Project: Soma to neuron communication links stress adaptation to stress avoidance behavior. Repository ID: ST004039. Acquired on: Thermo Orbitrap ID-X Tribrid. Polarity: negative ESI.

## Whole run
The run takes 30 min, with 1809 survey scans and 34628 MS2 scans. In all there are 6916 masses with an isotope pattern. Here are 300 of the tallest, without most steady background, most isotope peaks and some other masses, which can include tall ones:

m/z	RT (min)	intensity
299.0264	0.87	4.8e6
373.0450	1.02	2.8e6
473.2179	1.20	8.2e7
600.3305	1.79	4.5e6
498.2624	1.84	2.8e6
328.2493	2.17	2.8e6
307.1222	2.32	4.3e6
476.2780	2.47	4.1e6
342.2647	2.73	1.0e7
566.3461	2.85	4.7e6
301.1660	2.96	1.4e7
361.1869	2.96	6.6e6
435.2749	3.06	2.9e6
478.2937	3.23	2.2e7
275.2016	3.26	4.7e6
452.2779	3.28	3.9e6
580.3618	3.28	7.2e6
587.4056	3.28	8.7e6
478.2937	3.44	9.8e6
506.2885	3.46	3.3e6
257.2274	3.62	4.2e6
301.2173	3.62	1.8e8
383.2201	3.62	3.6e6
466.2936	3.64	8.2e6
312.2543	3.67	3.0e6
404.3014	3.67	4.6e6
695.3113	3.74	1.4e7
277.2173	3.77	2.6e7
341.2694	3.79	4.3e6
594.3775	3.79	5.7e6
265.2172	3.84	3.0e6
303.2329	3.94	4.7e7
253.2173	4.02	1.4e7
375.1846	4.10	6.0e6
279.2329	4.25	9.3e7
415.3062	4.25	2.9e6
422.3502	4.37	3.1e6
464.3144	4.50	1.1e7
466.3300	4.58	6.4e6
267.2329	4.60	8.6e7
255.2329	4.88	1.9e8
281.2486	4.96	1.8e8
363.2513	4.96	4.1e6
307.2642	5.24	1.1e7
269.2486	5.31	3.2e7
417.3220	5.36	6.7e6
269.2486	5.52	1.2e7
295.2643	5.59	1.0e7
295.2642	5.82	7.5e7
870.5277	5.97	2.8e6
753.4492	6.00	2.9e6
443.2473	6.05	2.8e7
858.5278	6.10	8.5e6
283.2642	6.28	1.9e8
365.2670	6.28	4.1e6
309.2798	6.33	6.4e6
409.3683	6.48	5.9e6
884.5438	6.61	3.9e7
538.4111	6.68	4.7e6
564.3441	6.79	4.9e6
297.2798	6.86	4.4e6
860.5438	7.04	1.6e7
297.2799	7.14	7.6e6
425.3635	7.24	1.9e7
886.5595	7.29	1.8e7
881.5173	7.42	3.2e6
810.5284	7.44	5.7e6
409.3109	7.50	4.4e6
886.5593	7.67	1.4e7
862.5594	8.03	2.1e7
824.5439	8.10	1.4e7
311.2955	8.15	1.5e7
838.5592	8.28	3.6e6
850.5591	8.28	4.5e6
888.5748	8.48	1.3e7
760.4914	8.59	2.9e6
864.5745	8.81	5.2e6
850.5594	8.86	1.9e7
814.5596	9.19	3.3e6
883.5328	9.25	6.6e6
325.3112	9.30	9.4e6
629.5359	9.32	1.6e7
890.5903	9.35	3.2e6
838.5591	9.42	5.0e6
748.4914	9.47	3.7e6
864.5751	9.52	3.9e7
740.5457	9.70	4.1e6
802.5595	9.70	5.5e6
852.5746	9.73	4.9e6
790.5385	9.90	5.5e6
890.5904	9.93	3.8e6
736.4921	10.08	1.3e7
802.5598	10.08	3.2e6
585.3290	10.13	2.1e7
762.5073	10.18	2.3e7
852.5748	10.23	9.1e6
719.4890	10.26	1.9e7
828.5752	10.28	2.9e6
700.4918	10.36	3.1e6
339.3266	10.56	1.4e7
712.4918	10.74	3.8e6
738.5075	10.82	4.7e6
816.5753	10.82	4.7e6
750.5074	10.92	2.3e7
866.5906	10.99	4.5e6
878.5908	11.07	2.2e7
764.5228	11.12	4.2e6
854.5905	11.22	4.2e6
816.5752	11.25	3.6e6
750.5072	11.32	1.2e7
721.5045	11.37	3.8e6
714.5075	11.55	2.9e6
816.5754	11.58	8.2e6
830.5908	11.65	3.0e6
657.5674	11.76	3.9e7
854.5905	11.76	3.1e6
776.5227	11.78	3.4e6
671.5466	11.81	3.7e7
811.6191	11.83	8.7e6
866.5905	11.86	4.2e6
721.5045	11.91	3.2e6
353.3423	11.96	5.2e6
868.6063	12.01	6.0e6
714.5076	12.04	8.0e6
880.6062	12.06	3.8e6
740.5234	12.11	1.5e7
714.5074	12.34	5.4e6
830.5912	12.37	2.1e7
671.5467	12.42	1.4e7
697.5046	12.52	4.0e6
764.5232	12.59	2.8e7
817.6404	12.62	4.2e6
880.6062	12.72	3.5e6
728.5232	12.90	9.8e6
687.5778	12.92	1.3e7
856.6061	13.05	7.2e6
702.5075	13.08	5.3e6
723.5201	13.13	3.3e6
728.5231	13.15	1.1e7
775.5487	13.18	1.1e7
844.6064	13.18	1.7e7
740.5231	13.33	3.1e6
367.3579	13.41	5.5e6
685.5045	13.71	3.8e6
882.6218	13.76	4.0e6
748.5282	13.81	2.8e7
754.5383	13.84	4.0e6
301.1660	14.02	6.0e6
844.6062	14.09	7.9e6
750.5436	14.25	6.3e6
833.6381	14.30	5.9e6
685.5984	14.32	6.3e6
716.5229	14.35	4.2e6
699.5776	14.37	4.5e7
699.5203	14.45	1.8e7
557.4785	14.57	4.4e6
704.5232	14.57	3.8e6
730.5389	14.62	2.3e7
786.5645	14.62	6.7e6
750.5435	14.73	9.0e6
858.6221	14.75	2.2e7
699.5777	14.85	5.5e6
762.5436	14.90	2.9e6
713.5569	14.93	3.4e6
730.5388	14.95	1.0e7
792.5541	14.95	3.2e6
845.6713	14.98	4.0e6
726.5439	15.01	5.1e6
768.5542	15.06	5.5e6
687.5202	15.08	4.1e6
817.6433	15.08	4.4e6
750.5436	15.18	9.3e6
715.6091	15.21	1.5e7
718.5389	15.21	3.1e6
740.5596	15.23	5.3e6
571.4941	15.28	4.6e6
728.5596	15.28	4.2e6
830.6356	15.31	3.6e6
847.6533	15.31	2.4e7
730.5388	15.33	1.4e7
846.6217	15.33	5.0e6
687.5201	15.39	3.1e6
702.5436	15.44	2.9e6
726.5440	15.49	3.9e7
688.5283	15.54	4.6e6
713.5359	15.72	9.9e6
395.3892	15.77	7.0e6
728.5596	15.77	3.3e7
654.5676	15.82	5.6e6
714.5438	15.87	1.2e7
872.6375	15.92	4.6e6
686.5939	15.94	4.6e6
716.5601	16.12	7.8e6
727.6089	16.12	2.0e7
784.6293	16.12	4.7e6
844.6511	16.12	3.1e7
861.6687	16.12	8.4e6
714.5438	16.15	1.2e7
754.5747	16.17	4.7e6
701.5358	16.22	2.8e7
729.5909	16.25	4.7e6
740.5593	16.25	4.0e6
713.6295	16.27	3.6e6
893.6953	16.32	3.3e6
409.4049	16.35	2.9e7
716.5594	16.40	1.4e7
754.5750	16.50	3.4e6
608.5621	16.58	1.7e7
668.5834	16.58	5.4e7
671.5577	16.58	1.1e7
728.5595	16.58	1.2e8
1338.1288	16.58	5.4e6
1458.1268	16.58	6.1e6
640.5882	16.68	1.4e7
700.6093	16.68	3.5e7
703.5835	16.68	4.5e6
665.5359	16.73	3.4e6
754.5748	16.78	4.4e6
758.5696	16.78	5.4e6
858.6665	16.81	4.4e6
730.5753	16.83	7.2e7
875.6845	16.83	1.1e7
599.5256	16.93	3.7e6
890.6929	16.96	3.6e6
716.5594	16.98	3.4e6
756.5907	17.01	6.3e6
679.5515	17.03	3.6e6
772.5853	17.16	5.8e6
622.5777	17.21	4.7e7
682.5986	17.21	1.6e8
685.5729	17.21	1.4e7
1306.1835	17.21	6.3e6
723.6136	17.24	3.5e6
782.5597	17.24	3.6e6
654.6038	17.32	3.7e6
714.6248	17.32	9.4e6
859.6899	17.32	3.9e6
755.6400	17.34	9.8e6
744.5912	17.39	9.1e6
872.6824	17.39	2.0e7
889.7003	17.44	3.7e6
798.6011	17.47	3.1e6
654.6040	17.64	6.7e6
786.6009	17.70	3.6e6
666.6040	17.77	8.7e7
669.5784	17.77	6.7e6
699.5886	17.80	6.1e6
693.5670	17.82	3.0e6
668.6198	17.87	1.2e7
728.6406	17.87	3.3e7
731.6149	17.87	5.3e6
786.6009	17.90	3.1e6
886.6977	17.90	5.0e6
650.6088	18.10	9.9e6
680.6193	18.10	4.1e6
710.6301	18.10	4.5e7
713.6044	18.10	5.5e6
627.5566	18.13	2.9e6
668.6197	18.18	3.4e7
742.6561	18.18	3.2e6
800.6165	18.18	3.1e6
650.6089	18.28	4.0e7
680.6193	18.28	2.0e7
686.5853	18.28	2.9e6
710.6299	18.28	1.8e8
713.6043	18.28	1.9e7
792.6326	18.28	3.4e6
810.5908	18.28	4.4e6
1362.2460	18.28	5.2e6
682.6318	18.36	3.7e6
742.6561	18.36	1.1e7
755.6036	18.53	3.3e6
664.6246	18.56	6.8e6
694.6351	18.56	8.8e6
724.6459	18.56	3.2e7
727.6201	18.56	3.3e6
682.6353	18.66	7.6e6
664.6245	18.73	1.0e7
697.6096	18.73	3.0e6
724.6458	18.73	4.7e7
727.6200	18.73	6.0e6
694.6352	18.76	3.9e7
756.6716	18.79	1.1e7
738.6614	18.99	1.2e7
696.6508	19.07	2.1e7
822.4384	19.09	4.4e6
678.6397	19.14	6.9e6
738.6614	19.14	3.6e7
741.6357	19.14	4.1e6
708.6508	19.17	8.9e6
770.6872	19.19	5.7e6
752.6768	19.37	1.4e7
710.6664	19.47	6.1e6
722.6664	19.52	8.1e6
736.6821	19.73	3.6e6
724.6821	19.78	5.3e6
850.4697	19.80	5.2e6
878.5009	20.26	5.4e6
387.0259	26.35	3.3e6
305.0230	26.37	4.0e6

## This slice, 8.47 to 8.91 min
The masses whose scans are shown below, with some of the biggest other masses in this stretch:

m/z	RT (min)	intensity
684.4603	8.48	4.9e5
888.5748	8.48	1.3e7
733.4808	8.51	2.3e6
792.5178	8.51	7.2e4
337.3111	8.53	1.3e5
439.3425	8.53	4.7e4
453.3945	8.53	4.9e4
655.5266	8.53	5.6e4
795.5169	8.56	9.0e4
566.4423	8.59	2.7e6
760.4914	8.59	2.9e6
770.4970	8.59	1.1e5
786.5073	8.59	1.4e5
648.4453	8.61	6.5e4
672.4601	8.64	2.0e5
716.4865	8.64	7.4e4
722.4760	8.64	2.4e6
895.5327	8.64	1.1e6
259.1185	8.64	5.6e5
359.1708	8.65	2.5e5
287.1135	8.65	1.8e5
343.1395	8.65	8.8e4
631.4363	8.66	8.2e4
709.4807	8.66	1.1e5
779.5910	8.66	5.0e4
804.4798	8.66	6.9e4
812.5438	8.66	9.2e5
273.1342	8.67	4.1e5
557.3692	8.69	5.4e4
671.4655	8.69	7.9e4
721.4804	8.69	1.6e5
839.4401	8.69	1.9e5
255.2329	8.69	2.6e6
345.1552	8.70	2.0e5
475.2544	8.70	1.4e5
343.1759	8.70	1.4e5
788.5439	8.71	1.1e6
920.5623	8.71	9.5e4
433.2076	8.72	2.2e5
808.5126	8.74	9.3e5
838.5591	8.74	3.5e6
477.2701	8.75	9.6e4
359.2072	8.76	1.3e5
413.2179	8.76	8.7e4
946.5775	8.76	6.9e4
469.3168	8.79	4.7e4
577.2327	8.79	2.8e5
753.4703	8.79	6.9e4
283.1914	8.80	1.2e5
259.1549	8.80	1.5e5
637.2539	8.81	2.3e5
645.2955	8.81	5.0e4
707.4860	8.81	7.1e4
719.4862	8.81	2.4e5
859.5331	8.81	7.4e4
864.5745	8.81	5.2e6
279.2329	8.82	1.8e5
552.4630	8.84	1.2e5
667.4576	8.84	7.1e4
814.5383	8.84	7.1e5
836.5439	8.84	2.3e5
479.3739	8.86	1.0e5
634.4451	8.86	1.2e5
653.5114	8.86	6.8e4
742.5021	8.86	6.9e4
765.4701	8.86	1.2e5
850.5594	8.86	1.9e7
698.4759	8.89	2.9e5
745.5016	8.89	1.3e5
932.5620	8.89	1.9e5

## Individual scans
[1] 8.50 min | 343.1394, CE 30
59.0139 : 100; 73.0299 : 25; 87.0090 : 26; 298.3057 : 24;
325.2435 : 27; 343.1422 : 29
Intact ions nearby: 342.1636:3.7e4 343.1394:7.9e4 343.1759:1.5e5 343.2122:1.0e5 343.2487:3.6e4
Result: Ion formula C16H23O8-; adduct and structure open. (p = 0.98).
Annotated peaks: 59.0139 C2H3O2- | 73.0299 C3H5O2- | 87.0090 C3H3O3- | 343.1422 C16H23O8- precursor

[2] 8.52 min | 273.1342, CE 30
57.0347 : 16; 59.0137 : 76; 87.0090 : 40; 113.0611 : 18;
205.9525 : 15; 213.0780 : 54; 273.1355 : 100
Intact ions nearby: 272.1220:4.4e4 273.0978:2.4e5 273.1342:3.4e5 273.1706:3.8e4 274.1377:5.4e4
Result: Ion formula C13H21O6-; adduct and structure open. (p = 1.00).
Annotated peaks: 57.0347 C3H5O- | 59.0137 C2H3O2- | 87.0090 C3H3O3- loss of C10H18O3 | 113.0611 C6H9O2- loss of C7H12O4 | 273.1355 C13H21O6- precursor

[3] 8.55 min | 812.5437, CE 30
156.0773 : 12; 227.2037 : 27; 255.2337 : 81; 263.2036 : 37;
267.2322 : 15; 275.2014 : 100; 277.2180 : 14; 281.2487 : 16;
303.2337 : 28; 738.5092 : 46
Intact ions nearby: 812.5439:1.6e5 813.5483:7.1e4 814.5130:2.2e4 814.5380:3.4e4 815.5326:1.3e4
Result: Fragments are those of a phosphatidylcholine. Mass fits PC 16:0_18:4, C42H76NO8P, as [M+CH3COO]-.
Annotated peaks: 255.2337 C16H31O2- | 267.2322 C17H31O2- | 275.2014 C18H27O2- | 277.2180 C18H29O2- | 281.2487 C18H33O2- | 303.2337 C20H31O2- | 738.5092 C41H73NO8P- loss of C3H6O2

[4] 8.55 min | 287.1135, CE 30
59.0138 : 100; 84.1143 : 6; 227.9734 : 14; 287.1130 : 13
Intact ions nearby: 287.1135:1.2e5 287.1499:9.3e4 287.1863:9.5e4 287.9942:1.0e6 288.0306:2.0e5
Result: Ion formula C13H19O7-; adduct and structure open. (p = 0.96).
Annotated peaks: 59.0138 C2H3O2- | 287.1130 C13H19O7- precursor

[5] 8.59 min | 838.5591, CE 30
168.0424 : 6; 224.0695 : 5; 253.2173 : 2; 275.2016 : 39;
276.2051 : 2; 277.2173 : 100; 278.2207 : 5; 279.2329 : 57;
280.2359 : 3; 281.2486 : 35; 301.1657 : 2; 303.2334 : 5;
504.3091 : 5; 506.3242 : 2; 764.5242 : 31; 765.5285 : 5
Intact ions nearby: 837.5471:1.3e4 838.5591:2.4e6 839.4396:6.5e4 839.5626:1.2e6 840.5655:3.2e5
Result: Fragments are those of a phosphatidylcholine. Mass fits PC 36:5, C44H78NO8P, as [M+CH3COO]-.
Annotated peaks: 168.0424 C4H11NO4P- | 224.0695 C7H15NO5P- | 275.2016 C18H27O2- | 277.2173 C18H29O2- | 279.2329 C18H31O2- | 281.2486 C18H33O2- | 303.2334 C20H31O2- | 504.3091 C25H47NO7P- | 764.5242 C43H75NO8P- loss of C3H6O2

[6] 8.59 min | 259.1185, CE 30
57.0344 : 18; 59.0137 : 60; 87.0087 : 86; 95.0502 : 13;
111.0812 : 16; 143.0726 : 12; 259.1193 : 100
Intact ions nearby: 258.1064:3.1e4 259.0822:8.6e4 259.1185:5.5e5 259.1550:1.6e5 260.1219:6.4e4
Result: Ion formula C12H19O6-; adduct and structure open. (p = 1.00).
Annotated peaks: 57.0344 C3H5O- | 59.0137 C2H3O2- | 87.0087 C3H3O3- loss of C9H16O3 | 95.0502 C6H7O- loss of C6H12O5 | 111.0812 C7H11O- loss of C5H8O5 | 259.1193 C12H19O6- precursor

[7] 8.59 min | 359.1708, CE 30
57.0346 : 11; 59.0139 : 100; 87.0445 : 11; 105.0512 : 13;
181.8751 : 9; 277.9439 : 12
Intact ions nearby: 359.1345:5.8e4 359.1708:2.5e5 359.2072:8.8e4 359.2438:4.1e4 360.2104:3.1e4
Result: Ion formula C17H27O8-; adduct and structure open. (p = 0.99).
Annotated peaks: 57.0346 C3H5O- | 59.0139 C2H3O2- | 87.0445 C4H7O2-

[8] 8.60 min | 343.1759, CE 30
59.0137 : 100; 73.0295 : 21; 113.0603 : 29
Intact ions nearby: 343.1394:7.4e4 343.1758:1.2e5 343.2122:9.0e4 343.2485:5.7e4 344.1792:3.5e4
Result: Ion formula C17H27O7-; adduct and structure open. (p = 0.99).
Annotated peaks: 59.0137 C2H3O2- | 73.0295 C3H5O2- | 113.0603 C6H9O2-

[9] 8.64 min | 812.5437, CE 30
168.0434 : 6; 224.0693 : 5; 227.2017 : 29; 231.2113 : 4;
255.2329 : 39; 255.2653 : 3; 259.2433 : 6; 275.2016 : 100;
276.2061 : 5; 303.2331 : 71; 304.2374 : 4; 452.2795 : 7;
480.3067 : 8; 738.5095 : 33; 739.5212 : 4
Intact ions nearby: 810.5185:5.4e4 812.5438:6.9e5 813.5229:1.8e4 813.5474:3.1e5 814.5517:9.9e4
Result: PC 34:4, C42H76NO8P, [M+CH3COO]-; phosphatidylcholine by its class-specific fragments.
Annotated peaks: 168.0434 C4H11NO4P- | 224.0693 C7H15NO5P- | 227.2017 C14H27O2- | 255.2329 C16H31O2- | 259.2433 C19H31- | 275.2016 C18H27O2- | 303.2331 C20H31O2- | 452.2795 C21H43NO7P- | 738.5095 C41H73NO8P- loss of C3H6O2

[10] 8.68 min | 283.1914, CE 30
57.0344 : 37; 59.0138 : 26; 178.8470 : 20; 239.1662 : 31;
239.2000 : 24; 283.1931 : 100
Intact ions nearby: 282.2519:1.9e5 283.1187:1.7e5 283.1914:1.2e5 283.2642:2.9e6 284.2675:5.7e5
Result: Ion formula C16H27O4-; adduct and structure open. (p = 0.93).
Annotated peaks: 57.0344 C3H5O- | 59.0138 C2H3O2- | 239.1662 C14H23O3- loss of C2H4O | 283.1931 C16H27O4- precursor

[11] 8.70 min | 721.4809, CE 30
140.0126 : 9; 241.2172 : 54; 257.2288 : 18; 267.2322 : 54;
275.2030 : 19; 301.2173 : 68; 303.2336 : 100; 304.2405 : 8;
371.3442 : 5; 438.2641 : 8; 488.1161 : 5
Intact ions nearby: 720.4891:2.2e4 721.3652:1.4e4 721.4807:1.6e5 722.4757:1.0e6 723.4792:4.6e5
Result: C41H70O8P-; most likely C41H71O8P as [M-H]-. No structure assigned. (p = 0.96). Likely class: Glycerophospholipids.
Possible structures for C41H71O8P [M-H]- (probability): CCC=CCC=CCC=CCC=CCCCCCCC(=O)OC(COC(=O)CCCCCCCC=CCCCCCCC)COP(=O)(O)OC 0.46 | CCC=CCC=CCC=CCC=CCCCCC(=O)OC(COC(=O)CCCCCCCC=CCCCCCCCC)COP(=O)(O)OCC 0.03 | not listed 0.51
Annotated peaks: 241.2172 C15H29O2- | 267.2322 C17H31O2- | 301.2173 C20H29O2- | 303.2336 C20H31O2-

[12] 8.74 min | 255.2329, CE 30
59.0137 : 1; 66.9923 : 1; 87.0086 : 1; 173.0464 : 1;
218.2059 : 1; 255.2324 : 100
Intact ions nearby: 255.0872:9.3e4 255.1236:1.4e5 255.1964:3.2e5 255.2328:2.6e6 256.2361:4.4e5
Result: Best ion formula, uncertain: C16H31O2-. Possibly formed in the source.

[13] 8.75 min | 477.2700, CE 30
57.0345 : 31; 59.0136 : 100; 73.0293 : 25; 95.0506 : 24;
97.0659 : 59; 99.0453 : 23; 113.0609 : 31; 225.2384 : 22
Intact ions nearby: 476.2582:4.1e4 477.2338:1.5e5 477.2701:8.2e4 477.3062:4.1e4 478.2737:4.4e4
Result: Best ion formula, uncertain: C23H41O10-. Another ion of the same compound would help confirm this. (p = 0.67) The spectrum may be mixed.
Annotated peaks: 57.0345 C3H5O- | 59.0136 C2H3O2- | 73.0293 C3H5O2- | 95.0506 C6H7O- | 97.0659 C6H9O- | 99.0453 C5H7O2- | 113.0609 C6H9O2-

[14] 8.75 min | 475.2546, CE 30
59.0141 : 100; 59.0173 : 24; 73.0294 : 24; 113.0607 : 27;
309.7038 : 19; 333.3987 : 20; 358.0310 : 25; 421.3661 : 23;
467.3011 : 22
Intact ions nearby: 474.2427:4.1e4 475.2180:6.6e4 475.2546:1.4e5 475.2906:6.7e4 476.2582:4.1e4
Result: Ion formula C23H39O10-; adduct and structure open. A better scan would help confirm this. (p = 0.92) The spectrum may be mixed.
Annotated peaks: 59.0141 C2H3O2- | 73.0294 C3H5O2- | 113.0607 C6H9O2-

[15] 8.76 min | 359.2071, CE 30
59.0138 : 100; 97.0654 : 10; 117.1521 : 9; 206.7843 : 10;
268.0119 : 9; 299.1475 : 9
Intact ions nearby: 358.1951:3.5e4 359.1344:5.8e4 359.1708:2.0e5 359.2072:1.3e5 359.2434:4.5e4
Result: Best ion formula, uncertain: C18H31O7-. (p = 0.68) The spectrum may be mixed.
Annotated peaks: 59.0138 C2H3O2- | 97.0654 C6H9O-

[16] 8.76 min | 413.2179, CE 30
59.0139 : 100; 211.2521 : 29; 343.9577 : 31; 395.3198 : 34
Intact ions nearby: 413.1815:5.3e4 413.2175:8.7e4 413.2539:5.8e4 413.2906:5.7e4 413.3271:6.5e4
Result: Best ion formula, uncertain: C21H33O8-. (p = 0.72) The spectrum may be mixed.
Annotated peaks: 59.0139 C2H3O2-

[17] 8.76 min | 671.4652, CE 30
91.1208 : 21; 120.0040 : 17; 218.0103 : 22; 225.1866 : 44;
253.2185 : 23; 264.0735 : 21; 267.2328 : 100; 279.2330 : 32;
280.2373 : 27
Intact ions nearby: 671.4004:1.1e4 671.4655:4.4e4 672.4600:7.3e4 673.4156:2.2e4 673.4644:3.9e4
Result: C37H68O8P-; most likely C37H69O8P as [M-H]-. No structure assigned. (p = 0.83). Likely class: Glycerophospholipids.
Possible structures for C37H69O8P [M-H]- (probability): CCCCCCC=CCCCCCCCC(=O)OCC(COP(=O)(O)OC)OC(=O)CCCCCCCC=CCCCCCCC 0.15 | CCCCCC=CCCCCCCCC(=O)OCC(COP(=O)(O)OCC)OC(=O)CCCCCCCC=CCCCCCCC 0.14 | CCCCC=CCCCCCCCC(=O)OCC(COP(=O)(O)OCC)OC(=O)CCCCCCCC=CCCCCCCCC 0.07 | not listed 0.64
Annotated peaks: 225.1866 C14H25O2- | 267.2328 C17H31O2- | 279.2330 C18H31O2-

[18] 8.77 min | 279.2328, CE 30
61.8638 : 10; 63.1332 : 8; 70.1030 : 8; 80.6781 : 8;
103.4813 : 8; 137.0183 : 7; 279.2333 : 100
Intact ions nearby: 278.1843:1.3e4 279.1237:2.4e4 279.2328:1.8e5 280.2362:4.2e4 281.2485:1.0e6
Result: Ion formula C18H31O2-; adduct and structure open. A better scan would help confirm this.

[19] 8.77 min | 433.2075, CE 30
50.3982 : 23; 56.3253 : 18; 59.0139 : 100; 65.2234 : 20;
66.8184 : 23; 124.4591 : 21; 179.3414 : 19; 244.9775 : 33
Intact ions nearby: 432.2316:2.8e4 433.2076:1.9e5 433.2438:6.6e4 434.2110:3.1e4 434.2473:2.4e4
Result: Ion formula C20H33O10-; adduct and structure open. A better scan would help confirm this. Some main peaks are unassigned, so the spectrum may be mixed.

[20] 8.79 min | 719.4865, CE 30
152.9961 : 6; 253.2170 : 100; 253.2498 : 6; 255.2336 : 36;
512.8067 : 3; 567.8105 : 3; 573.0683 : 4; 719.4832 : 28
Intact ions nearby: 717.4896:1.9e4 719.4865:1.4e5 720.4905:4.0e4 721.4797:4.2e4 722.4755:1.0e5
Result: Level 3: PG 16:0_16:1 | C38H73O10P | [M-H]-.
Annotated peaks: 152.9961 C3H6O5P- | 253.2170 C16H29O2- | 255.2336 C16H31O2- | 719.4832 C38H72O10P- precursor

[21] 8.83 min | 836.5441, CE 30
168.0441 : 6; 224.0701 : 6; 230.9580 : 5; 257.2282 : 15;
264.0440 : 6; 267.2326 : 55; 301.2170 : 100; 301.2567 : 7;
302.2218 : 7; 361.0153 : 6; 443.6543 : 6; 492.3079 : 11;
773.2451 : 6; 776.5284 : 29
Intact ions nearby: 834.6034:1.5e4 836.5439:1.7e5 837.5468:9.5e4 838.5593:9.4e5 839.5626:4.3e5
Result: Lipid: PC 17:1_20:5 (C45H78NO8P, [M+HCOO]-). Double-bond positions are not determined.
Annotated peaks: 168.0441 C4H11NO4P- | 224.0701 C7H15NO5P- | 257.2282 C19H29- | 264.0440 C12H11NO4P- | 267.2326 C17H31O2- | 301.2170 C20H29O2- | 492.3079 C28H44O7-•

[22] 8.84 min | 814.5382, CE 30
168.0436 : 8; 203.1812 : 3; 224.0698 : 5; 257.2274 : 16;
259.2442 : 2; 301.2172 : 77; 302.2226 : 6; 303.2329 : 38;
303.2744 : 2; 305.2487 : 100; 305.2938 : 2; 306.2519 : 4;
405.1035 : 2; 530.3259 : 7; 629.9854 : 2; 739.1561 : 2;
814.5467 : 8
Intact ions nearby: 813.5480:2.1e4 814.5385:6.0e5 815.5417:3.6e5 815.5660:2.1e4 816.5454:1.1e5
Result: C47H77NO8P-; most likely C47H78NO8P as [M-H]-. No structure assigned. (p = 0.99). Likely class: Glycerophospholipids.
Possible structures for C47H78NO8P [M-H]- (probability): CCC=CCC=CCC=CCC=CCC=CCCCC(=O)OC(COC(=O)CCCCCCC=CCC=CCC=CCCCCC)COP(=O)(O)OCCN(C)C 0.44 | not listed 0.56
Annotated peaks: 168.0436 C4H11NO4P- | 224.0698 C7H15NO5P- | 257.2274 C19H29- | 301.2172 C20H29O2- | 303.2329 C20H31O2- | 305.2487 C20H33O2- | 530.3259 C27H49NO7P- | 814.5467 C47H77NO8P- precursor

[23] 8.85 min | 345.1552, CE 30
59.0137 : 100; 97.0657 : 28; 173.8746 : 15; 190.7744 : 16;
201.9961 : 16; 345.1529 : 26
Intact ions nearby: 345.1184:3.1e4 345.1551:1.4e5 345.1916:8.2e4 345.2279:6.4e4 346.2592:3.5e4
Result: Ion formula C16H25O8-; adduct and structure open. (p = 0.97).
Annotated peaks: 59.0137 C2H3O2- | 97.0657 C6H9O- | 345.1529 C16H25O8- precursor

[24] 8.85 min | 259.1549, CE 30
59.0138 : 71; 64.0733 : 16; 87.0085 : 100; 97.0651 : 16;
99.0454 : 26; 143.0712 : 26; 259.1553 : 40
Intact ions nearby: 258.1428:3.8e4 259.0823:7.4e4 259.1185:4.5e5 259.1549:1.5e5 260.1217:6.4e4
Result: Ion formula C13H23O5-; adduct and structure open. (p = 1.00).
Annotated peaks: 59.0138 C2H3O2- | 87.0085 C3H3O3- loss of C10H20O2 | 97.0651 C6H9O- loss of C7H14O4 | 99.0454 C5H7O2- loss of C8H16O3 | 143.0712 C7H11O3- loss of C6H12O2 | 259.1553 C13H23O5- precursor

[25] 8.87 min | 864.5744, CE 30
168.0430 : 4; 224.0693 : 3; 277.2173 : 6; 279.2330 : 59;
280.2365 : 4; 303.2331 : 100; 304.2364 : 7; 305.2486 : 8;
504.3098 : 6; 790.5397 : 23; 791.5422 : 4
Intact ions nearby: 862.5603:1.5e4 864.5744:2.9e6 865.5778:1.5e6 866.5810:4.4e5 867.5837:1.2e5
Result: Fragments are those of a phosphatidylcholine. Mass fits PC 18:2_20:4, C46H80NO8P, as [M+CH3COO]-.
Annotated peaks: 168.0430 C4H11NO4P- | 277.2173 C18H29O2- | 279.2330 C18H31O2- | 303.2331 C20H31O2- | 305.2486 C20H33O2- | 504.3098 C25H47NO7P- | 790.5397 C45H77NO8P- loss of C3H6O2

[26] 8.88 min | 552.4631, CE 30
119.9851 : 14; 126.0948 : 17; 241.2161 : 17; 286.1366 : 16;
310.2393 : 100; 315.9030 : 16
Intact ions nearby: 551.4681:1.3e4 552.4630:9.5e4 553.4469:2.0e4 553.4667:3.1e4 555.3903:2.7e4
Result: Best ion formula, uncertain: C33H62NO5-. (p = 0.71).
Possible structures for C33H63NO5 [M-H]- (probability): Topostin B-553, CCCCCCCCCCCCCC(CC(=O)NCC(=O)O)OC(=O)CCCCCCCCCCCC(C)C 0.22 | NAGly 15:0/16:0, CCCCCCCCCCCCCCC(=O)OC(CCCCCCCC)CCCCCCC(=O)NCC(=O)O 0.12 | not listed 0.66
Annotated peaks: 310.2393 C18H32NO3-

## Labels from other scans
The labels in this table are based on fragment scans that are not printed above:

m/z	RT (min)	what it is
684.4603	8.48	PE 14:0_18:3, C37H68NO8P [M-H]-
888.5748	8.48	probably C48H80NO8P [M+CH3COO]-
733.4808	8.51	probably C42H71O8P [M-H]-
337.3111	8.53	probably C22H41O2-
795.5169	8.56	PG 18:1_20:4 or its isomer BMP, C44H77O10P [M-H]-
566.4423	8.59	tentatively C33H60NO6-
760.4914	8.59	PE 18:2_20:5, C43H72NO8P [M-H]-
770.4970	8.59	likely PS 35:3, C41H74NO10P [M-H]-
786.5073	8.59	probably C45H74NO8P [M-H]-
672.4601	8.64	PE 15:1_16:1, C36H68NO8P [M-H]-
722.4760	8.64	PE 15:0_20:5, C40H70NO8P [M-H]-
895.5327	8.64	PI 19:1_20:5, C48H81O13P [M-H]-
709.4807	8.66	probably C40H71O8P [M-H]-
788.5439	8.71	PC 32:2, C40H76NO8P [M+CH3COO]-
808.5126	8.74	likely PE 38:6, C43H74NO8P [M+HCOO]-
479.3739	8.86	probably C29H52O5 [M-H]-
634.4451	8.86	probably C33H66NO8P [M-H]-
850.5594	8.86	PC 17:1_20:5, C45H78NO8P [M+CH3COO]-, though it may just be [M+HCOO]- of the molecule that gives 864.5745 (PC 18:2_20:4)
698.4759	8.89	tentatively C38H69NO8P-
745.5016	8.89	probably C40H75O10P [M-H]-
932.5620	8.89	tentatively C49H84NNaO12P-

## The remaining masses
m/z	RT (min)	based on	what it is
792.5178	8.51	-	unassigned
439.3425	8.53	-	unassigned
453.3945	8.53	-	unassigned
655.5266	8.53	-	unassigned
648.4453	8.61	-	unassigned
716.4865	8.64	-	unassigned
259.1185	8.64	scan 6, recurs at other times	C12H19O6- (perhaps background, or a peak's tail)
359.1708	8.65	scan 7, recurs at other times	C17H27O8- (perhaps background, or a peak's tail)
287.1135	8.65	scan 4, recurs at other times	C13H19O7- (perhaps background, or a peak's tail)
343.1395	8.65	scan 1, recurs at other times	C16H23O8- (perhaps background, or a peak's tail)
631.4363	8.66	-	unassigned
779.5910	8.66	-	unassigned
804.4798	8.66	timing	probably [M-H+CH3COONa]- of the molecule that gives 722.4760 (PE 15:0_20:5)
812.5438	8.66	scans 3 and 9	PC 16:0_18:4, C42H76NO8P [M+CH3COO]-
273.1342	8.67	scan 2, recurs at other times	C13H21O6- (perhaps background, or a peak's tail)
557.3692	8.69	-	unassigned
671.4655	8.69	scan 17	probably C37H69O8P [M-H]-
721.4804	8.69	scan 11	probably C41H71O8P [M-H]-
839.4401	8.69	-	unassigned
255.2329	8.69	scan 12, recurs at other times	tentatively C16H31O2- (perhaps background, or a peak's tail)
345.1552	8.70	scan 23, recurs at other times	C16H25O8- (perhaps background, or a peak's tail)
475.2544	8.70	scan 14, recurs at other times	probably C23H39O10- (the spectrum may be mixed) (perhaps background, or a peak's tail)
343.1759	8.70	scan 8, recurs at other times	C17H27O7- (perhaps background, or a peak's tail)
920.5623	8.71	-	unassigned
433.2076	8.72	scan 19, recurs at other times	probably C20H33O10- (the spectrum may be mixed) (perhaps background, or a peak's tail)
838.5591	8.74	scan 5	PC 36:5, C44H78NO8P [M+CH3COO]-
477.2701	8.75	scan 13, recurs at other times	tentatively C23H41O10- (the spectrum may be mixed) (perhaps background, or a peak's tail)
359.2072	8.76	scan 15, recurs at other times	tentatively C18H31O7- (the spectrum may be mixed) (perhaps background, or a peak's tail)
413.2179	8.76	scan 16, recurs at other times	tentatively C21H33O8- (the spectrum may be mixed) (perhaps background, or a peak's tail)
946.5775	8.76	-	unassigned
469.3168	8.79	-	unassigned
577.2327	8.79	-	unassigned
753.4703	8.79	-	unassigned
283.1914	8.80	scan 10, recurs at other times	C16H27O4- (perhaps background, or a peak's tail)
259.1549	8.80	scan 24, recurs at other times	C13H23O5- (perhaps background, or a peak's tail)
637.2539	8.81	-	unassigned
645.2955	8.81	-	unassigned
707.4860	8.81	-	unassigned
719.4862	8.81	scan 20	PG 16:0_16:1 or its isomer BMP, C38H73O10P [M-H]-
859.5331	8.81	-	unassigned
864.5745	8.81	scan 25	PC 18:2_20:4, C46H80NO8P [M+CH3COO]-
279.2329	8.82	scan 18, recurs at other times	probably C18H31O2- (perhaps background, or a peak's tail)
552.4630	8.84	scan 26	tentatively C33H62NO5-
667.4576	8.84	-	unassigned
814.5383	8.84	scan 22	probably C47H78NO8P [M-H]-
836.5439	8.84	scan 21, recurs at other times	PC 17:1_20:5, C45H78NO8P [M+HCOO]- (perhaps background, or a peak's tail)
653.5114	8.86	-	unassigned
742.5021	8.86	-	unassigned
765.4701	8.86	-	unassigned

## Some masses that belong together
- At 8.64 min, 2 masses probably come from one molecule, PE 15:0_20:5 (C40H70NO8P): 722.4760 [M-H]- and 804.4798 [M-H+CH3COONa]-.